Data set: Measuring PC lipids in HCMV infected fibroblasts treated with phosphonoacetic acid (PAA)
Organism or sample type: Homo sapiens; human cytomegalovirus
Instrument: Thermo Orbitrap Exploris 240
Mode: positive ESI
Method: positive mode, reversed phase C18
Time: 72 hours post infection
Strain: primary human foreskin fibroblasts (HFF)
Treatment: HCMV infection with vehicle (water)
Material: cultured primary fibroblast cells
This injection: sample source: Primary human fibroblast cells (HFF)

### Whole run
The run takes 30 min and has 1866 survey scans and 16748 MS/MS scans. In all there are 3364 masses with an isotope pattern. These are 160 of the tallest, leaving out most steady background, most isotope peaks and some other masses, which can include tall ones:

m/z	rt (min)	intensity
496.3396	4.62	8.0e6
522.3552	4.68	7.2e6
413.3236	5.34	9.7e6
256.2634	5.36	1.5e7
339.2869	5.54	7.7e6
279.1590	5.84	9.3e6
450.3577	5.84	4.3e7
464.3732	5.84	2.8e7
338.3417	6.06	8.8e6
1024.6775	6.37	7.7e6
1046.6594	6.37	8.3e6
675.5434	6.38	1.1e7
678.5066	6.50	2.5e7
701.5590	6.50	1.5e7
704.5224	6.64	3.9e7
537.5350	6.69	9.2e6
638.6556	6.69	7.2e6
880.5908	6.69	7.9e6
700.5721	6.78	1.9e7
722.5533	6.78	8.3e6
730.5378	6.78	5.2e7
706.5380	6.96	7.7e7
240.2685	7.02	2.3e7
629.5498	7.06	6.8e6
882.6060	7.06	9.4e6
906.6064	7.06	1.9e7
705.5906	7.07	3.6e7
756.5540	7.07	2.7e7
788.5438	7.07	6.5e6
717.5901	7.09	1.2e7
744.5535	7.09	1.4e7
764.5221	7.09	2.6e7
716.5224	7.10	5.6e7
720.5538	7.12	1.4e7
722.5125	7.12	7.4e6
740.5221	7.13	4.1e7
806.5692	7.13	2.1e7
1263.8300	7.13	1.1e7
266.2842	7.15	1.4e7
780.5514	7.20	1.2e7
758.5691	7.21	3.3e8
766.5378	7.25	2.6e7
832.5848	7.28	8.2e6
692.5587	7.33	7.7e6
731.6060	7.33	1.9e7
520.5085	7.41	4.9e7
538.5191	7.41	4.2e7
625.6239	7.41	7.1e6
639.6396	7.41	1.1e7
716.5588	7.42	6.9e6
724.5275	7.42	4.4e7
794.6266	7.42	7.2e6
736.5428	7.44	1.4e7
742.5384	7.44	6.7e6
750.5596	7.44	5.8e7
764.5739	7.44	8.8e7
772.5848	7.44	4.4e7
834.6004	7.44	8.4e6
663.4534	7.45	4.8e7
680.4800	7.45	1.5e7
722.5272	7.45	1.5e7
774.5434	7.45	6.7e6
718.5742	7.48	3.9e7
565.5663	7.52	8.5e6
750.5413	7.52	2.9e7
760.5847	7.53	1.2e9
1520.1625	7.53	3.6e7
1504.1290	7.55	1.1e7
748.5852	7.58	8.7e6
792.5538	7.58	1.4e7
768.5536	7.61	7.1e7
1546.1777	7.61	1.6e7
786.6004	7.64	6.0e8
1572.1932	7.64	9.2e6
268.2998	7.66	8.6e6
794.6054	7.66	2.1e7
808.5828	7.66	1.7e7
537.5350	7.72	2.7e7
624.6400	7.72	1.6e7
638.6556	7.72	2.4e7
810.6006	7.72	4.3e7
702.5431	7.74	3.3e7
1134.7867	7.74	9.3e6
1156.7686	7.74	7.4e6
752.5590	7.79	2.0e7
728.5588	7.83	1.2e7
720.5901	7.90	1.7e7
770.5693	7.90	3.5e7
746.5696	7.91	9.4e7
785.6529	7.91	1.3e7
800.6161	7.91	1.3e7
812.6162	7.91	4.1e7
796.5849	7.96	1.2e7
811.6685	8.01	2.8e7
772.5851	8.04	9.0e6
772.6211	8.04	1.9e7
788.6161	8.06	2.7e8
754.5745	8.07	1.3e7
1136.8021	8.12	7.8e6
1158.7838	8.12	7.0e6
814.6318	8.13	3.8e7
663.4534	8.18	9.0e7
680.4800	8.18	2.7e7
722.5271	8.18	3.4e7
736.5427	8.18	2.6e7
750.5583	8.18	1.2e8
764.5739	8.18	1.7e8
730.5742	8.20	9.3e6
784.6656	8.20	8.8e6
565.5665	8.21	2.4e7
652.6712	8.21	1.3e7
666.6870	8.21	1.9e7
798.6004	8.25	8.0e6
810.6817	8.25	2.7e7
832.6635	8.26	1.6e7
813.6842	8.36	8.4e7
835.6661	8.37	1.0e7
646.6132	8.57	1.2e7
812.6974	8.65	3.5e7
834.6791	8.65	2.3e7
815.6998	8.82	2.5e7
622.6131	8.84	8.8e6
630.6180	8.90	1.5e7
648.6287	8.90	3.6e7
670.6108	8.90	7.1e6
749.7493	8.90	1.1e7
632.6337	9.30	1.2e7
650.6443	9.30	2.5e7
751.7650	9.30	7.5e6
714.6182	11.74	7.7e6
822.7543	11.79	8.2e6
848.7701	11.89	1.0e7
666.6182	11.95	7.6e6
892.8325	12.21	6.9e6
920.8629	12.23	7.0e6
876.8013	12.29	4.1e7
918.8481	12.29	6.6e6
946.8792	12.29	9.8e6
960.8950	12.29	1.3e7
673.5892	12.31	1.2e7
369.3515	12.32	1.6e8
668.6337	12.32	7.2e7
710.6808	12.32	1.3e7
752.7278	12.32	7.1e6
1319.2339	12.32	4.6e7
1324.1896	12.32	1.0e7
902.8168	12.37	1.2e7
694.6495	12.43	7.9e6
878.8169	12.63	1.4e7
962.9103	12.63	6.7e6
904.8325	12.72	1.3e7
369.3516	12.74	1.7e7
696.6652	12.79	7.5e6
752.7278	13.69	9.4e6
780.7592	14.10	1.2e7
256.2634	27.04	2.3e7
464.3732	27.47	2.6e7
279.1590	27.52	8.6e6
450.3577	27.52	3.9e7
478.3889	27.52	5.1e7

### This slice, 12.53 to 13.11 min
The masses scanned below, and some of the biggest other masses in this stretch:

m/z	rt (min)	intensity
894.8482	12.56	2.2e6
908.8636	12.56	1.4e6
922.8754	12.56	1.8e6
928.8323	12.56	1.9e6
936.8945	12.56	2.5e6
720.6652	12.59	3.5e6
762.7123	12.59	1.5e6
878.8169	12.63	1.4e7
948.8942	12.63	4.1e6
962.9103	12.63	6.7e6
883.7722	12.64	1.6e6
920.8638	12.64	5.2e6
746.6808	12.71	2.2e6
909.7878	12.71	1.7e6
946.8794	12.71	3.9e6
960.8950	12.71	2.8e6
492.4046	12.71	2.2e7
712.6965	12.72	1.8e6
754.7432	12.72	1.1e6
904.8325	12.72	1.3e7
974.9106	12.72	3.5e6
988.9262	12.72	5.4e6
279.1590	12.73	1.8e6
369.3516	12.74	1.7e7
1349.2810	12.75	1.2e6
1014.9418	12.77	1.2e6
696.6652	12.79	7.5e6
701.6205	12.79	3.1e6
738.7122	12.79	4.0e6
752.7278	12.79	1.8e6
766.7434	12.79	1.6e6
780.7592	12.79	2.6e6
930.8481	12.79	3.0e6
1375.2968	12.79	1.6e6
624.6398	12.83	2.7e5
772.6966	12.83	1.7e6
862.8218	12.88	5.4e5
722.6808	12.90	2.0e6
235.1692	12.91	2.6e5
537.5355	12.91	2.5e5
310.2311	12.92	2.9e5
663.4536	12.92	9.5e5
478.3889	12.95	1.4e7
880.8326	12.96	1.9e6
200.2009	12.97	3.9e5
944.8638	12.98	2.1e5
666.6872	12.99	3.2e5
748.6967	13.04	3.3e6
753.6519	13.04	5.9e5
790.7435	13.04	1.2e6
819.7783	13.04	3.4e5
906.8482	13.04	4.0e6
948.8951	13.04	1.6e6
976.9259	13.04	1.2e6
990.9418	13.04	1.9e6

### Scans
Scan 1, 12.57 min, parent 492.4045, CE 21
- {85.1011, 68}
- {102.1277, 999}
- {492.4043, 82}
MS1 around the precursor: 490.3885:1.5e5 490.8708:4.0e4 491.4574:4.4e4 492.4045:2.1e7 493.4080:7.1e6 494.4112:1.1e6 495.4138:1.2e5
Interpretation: Ion formula probably C30H54NO4+.
Annotated peaks: m/z 492.4043 precursor; m/z 102.1277 C6H16N+; m/z 85.1011 C6H13+

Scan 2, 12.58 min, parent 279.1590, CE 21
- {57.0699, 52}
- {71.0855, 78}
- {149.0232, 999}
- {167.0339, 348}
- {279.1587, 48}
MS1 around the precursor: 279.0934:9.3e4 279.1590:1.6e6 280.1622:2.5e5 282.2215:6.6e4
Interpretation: [M+H]+ of C16H22O4; best candidate, uncertain: MEHP, CCCCC(CC)COC(=O)c1ccccc1C(=O)O. Likely class: Benzene and substituted derivatives.
Annotated peaks: m/z 279.1587 precursor; m/z 167.0339 C8H7O4+; m/z 149.0232 C8H5O3+; m/z 71.0855 C5H11+; m/z 57.0699 C4H9+
Candidates for C16H22O4 [M+H]+, with the chance of each: MEHP, CCCCC(CC)COC(=O)c1ccccc1C(=O)O, p=0.67; Octyl hydrogen phthalate, CCCCCCCCOC(=O)c1ccccc1C(=O)O, p=0.04; none of these, p=0.29

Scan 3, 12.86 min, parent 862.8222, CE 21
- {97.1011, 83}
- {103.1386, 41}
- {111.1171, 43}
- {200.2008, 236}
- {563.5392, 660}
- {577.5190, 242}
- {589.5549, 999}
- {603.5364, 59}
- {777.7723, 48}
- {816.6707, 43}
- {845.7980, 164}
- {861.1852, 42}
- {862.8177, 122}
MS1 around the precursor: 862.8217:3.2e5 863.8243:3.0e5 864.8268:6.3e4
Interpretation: Ion formula C55H108NO5+; adduct and structure open.
Annotated peaks: m/z 862.8177 precursor; m/z 589.5549 C39H73O3+; m/z 577.5190 C37H69O4+; m/z 563.5392 C37H71O3+; m/z 200.2008 C12H26NO+; m/z 111.1171 C8H15+; m/z 97.1011 C7H13+

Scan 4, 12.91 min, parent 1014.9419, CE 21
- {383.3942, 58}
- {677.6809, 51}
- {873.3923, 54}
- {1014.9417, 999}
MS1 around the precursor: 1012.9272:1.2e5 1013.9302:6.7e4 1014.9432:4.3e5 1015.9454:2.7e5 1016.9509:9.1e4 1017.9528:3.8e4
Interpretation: Ion formula probably C65H124NO6+.

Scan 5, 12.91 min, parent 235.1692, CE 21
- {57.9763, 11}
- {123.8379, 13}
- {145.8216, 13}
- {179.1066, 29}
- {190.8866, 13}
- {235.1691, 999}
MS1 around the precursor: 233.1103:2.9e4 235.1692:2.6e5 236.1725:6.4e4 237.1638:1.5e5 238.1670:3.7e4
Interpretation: Ion formula probably C15H23O2+.

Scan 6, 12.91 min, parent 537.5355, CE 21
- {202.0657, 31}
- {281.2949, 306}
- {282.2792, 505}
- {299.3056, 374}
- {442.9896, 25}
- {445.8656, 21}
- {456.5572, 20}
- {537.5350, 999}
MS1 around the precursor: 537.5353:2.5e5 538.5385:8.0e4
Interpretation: Likely N-[2-(hexadecanoylamino)ethyl]hexadecanamide, CCCCCCCCCCCCCCCC(=O)NCCNC(=O)CCCCCCCCCCCCCCC or a close isomer (C34H68N2O2, [M+H]+).
Annotated peaks: m/z 537.5350 precursor; m/z 299.3056 C18H39N2O+; m/z 282.2792 C18H36NO+; m/z 281.2949 C18H37N2+

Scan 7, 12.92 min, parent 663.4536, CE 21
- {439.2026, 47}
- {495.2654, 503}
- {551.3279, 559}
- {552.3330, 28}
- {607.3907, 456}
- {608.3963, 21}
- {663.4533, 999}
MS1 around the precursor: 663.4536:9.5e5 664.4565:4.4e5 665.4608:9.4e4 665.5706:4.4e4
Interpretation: [M+H]+ of C42H63O4P, probably Tris(2,4-di-tert-butylphenyl)phosphate, CC(C)(C)c1ccc(OP(=O)(Oc2ccc(C(C)(C)C)cc2C(C)(C)C)Oc2ccc(C(C)(C)C)cc2C(C)(C)C)c(C(C)(C)C)c1. Likely class: Organic phosphoric acids and derivatives.
Annotated peaks: m/z 663.4533 precursor; m/z 607.3907 C38H56O4P+; m/z 551.3279 C34H48O4P+; m/z 495.2654 C30H40O4P+; m/z 439.2026 C26H32O4P+
Candidates for C42H63O4P [M+H]+, with the chance of each: Tris(2,4-di-tert-butylphenyl)phosphate, CC(C)(C)c1ccc(OP(=O)(Oc2ccc(C(C)(C)C)cc2C(C)(C)C)Oc2ccc(C(C)(C)C)cc2C(C)(C)C)c(C(C)(C)C)c1, p=0.81; none of these, p=0.19

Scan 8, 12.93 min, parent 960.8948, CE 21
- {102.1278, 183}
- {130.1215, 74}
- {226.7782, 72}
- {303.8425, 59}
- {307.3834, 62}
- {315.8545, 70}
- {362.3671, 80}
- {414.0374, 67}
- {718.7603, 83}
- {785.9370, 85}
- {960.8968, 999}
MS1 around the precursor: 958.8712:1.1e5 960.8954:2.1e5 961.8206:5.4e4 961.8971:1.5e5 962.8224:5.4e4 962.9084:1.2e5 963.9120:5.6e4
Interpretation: Ion formula probably C61H118NO6+. A better scan would help confirm this.

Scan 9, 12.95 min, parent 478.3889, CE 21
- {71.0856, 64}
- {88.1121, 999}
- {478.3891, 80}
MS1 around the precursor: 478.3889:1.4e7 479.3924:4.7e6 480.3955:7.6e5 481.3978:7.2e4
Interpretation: Ion formula probably C29H52NO4+.
Annotated peaks: m/z 478.3891 precursor; m/z 88.1121 C5H14N+; m/z 71.0856 C5H11+

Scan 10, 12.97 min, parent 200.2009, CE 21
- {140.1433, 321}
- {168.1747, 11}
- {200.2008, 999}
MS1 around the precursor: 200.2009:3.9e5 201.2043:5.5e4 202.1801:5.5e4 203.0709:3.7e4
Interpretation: Ion C12H26NO+, likely [M+H]+ of C12H25NO; structure open.
Annotated peaks: m/z 200.2008 precursor; m/z 140.1433 C9H18N+

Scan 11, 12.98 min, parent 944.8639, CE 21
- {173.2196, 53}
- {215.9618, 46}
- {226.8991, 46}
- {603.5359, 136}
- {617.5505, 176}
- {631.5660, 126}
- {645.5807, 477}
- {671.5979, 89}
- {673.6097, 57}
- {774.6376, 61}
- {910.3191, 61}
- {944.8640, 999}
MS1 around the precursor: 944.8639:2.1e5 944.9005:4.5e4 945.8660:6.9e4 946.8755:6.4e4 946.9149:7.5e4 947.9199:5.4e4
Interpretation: Ion C60H114NO6+, likely [M+NH4]+ of C60H110O6; structure open.
Annotated peaks: m/z 944.8640 precursor; m/z 671.5979 C44H79O4+; m/z 645.5807 C42H77O4+; m/z 631.5660 C41H75O4+; m/z 617.5505 C40H73O4+; m/z 603.5359 C39H71O4+

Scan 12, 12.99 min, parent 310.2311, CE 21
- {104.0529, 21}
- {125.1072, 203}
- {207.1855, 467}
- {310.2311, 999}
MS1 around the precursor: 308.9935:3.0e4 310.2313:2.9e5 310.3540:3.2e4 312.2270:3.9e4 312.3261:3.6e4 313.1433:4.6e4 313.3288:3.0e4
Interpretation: [M+H]+ of C17H31N3S; best candidate, uncertain: N,N'-dicyclohexylthiomorpholine-4-carboximidamide, C1CCC(N=C(NC2CCCCC2)N2CCSCC2)CC1.
Annotated peaks: m/z 310.2311 precursor; m/z 207.1855 C13H23N2+; m/z 125.1072 C7H13N2+; m/z 104.0529 C4H10NS+
Candidates for C17H31N3S [M+H]+, with the chance of each: N,N'-dicyclohexylthiomorpholine-4-carboximidamide, C1CCC(N=C(NC2CCCCC2)N2CCSCC2)CC1, p=0.57; none of these, p=0.43

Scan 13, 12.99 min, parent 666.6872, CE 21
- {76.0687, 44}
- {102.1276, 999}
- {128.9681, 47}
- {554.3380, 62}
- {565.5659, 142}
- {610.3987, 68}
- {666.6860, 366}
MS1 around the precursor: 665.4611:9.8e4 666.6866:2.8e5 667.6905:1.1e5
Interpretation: Ranked ion formulas (unconfirmed): C42H88N3O2+ 0.29. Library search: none.

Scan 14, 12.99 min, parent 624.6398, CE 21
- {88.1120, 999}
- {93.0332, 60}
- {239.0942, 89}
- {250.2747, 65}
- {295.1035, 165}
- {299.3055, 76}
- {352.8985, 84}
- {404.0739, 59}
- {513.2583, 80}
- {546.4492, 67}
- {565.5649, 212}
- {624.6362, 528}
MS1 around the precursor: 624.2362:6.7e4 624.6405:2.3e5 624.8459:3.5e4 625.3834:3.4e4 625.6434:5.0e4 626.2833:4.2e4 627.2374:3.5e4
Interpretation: Losses from the precursor: C3H9N to 565.5649. Ranked ion formulas (unconfirmed): C39H82N3O2+ 0.30. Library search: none.

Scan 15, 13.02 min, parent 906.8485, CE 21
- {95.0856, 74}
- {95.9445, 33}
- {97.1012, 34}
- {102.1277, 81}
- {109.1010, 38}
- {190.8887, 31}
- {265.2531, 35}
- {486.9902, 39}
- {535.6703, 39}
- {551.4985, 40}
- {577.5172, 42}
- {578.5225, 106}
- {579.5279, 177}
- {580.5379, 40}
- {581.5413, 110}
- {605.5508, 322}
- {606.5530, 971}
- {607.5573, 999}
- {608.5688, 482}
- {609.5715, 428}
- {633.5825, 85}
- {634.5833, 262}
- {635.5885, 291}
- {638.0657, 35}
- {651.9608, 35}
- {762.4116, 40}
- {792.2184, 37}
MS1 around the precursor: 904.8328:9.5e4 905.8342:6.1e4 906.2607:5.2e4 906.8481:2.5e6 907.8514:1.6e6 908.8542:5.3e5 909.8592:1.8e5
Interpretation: Ion formula C57H112NO6+; adduct and structure open.

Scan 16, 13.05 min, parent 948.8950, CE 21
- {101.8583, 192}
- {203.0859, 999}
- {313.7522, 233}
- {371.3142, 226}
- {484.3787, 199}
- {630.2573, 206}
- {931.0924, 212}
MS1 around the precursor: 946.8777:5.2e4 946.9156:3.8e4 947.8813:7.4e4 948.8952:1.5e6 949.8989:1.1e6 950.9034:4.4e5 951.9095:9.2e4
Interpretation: Ion formula probably C60H118NO6+.

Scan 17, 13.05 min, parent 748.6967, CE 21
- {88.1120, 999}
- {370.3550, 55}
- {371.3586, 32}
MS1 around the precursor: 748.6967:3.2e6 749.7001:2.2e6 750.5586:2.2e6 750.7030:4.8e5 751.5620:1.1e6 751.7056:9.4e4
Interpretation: Ion formula probably C51H90NO2+.

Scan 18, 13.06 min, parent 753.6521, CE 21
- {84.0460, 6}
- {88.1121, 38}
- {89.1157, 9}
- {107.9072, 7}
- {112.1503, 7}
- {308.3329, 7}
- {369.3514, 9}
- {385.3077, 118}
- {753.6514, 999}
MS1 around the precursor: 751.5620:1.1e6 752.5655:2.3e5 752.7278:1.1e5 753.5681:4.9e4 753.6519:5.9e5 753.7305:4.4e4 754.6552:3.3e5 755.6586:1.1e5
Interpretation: A weak lead: CE 24:3, C51H86O2, [M+Na]+.
Annotated peaks: m/z 753.6514 precursor; m/z 385.3077 C24H42NaO2+; m/z 369.3514 C27H45+

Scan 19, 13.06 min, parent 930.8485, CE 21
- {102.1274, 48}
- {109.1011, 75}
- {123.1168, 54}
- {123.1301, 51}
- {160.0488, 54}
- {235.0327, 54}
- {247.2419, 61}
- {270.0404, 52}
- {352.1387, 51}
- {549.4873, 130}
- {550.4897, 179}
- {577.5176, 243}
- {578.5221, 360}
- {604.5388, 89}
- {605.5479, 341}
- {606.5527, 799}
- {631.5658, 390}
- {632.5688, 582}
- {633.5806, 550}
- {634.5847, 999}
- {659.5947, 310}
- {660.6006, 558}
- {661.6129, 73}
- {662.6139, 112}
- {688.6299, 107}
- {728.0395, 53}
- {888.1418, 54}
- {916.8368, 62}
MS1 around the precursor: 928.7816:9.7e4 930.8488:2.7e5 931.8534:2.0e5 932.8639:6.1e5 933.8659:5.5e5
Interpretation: Ion formula C59H112NO6+; adduct and structure open.

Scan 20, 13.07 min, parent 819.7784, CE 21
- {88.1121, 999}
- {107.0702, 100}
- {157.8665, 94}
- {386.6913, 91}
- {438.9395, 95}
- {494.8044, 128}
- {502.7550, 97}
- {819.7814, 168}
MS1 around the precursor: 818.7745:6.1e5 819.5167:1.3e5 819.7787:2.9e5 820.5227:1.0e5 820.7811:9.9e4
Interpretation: No confident formula. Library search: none.

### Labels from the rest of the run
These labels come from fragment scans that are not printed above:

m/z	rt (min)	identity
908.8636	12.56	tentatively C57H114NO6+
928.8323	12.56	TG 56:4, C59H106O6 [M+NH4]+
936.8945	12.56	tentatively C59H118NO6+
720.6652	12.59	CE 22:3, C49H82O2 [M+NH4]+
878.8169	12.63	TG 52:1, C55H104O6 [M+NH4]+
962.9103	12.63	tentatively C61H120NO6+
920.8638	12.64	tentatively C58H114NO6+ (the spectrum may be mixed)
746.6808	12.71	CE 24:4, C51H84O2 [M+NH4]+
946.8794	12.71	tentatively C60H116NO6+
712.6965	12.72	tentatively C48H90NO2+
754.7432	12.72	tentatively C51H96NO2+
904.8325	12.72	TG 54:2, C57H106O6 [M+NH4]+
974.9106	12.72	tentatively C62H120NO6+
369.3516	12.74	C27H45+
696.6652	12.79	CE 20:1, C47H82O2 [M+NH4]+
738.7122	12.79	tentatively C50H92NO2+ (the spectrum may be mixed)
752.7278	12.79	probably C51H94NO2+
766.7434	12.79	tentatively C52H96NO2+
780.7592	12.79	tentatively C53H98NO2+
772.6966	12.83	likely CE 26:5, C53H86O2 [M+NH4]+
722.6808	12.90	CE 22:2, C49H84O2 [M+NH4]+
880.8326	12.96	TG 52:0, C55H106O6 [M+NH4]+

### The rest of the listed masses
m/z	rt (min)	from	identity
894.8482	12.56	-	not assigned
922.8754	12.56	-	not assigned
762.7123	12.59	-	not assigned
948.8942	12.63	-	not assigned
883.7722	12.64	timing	probably [M+Na]+ of the molecule that gives 878.8169 (TG 52:1)
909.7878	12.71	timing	probably [M+Na]+ of the molecule that gives 904.8325 (TG 54:2)
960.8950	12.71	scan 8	tentatively C61H118NO6+
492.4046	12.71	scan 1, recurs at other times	tentatively C30H54NO4+ (perhaps background, or a peak's tail)
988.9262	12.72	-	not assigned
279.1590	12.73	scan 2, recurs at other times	tentatively MEHP, C16H22O4 [M+H]+, usually a lab contaminant (perhaps background, or a peak's tail)
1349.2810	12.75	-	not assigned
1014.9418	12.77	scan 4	tentatively C65H124NO6+
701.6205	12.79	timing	probably [M+Na]+ of the molecule that gives 696.6652 (CE 20:1)
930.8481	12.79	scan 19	probably C59H112NO6+
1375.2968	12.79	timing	probably [2M+NH4]+ of the molecule that gives 696.6652 (CE 20:1)
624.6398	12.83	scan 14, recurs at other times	not assigned (perhaps background, or a peak's tail)
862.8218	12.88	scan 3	C55H108NO5+
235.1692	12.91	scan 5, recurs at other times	tentatively C15H23O2+ (perhaps background, or a peak's tail)
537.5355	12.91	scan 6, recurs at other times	likely N-[2-(hexadecanoylamino)ethyl]hexadecanamide or an isomer, C34H68N2O2 [M+H]+, usually a lab contaminant (perhaps background, or a peak's tail)
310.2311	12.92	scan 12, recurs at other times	tentatively N,N'-dicyclohexylthiomorpholine-4-carboximidamide, C17H31N3S [M+H]+ (perhaps background, or a peak's tail)
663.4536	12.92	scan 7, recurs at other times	likely Tris(2,4-di-tert-butylphenyl)phosphate, C42H63O4P [M+H]+, usually a lab contaminant (perhaps background, or a peak's tail)
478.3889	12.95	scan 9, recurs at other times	tentatively C29H52NO4+ (perhaps background, or a peak's tail)
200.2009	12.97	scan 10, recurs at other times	probably C12H25NO [M+H]+ (perhaps background, or a peak's tail)
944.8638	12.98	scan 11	probably C60H110O6 [M+NH4]+
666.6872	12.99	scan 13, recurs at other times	not assigned (perhaps background, or a peak's tail)
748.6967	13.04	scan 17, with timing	probably [M+NH4]+ of the molecule that gives 753.6519 (tentatively CE 24:3)
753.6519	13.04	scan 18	tentatively CE 24:3, C51H86O2 [M+Na]+
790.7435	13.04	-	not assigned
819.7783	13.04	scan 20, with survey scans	probably an isotope peak of 818.7748
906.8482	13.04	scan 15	probably C57H112NO6+
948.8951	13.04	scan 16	tentatively C60H118NO6+
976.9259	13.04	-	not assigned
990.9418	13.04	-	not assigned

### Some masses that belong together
- At 12.63 min, 2 masses probably come from one molecule, TG 52:1 (C55H104O6): 878.8169 [M+NH4]+ and 883.7722 [M+Na]+.
- At 12.72 min, 2 masses probably come from one molecule, TG 54:2 (C57H106O6): 904.8325 [M+NH4]+ and 909.7878 [M+Na]+.
- At 12.79 min, 3 masses probably come from one molecule, CE 20:1 (C47H82O2): 696.6652 [M+NH4]+, 701.6205 [M+Na]+ and 1375.2968 [2M+NH4]+.
- At 13.04 min, 2 masses probably come from one molecule, tentatively CE 24:3 (C51H86O2): 753.6519 [M+Na]+ and 748.6967 [M+NH4]+.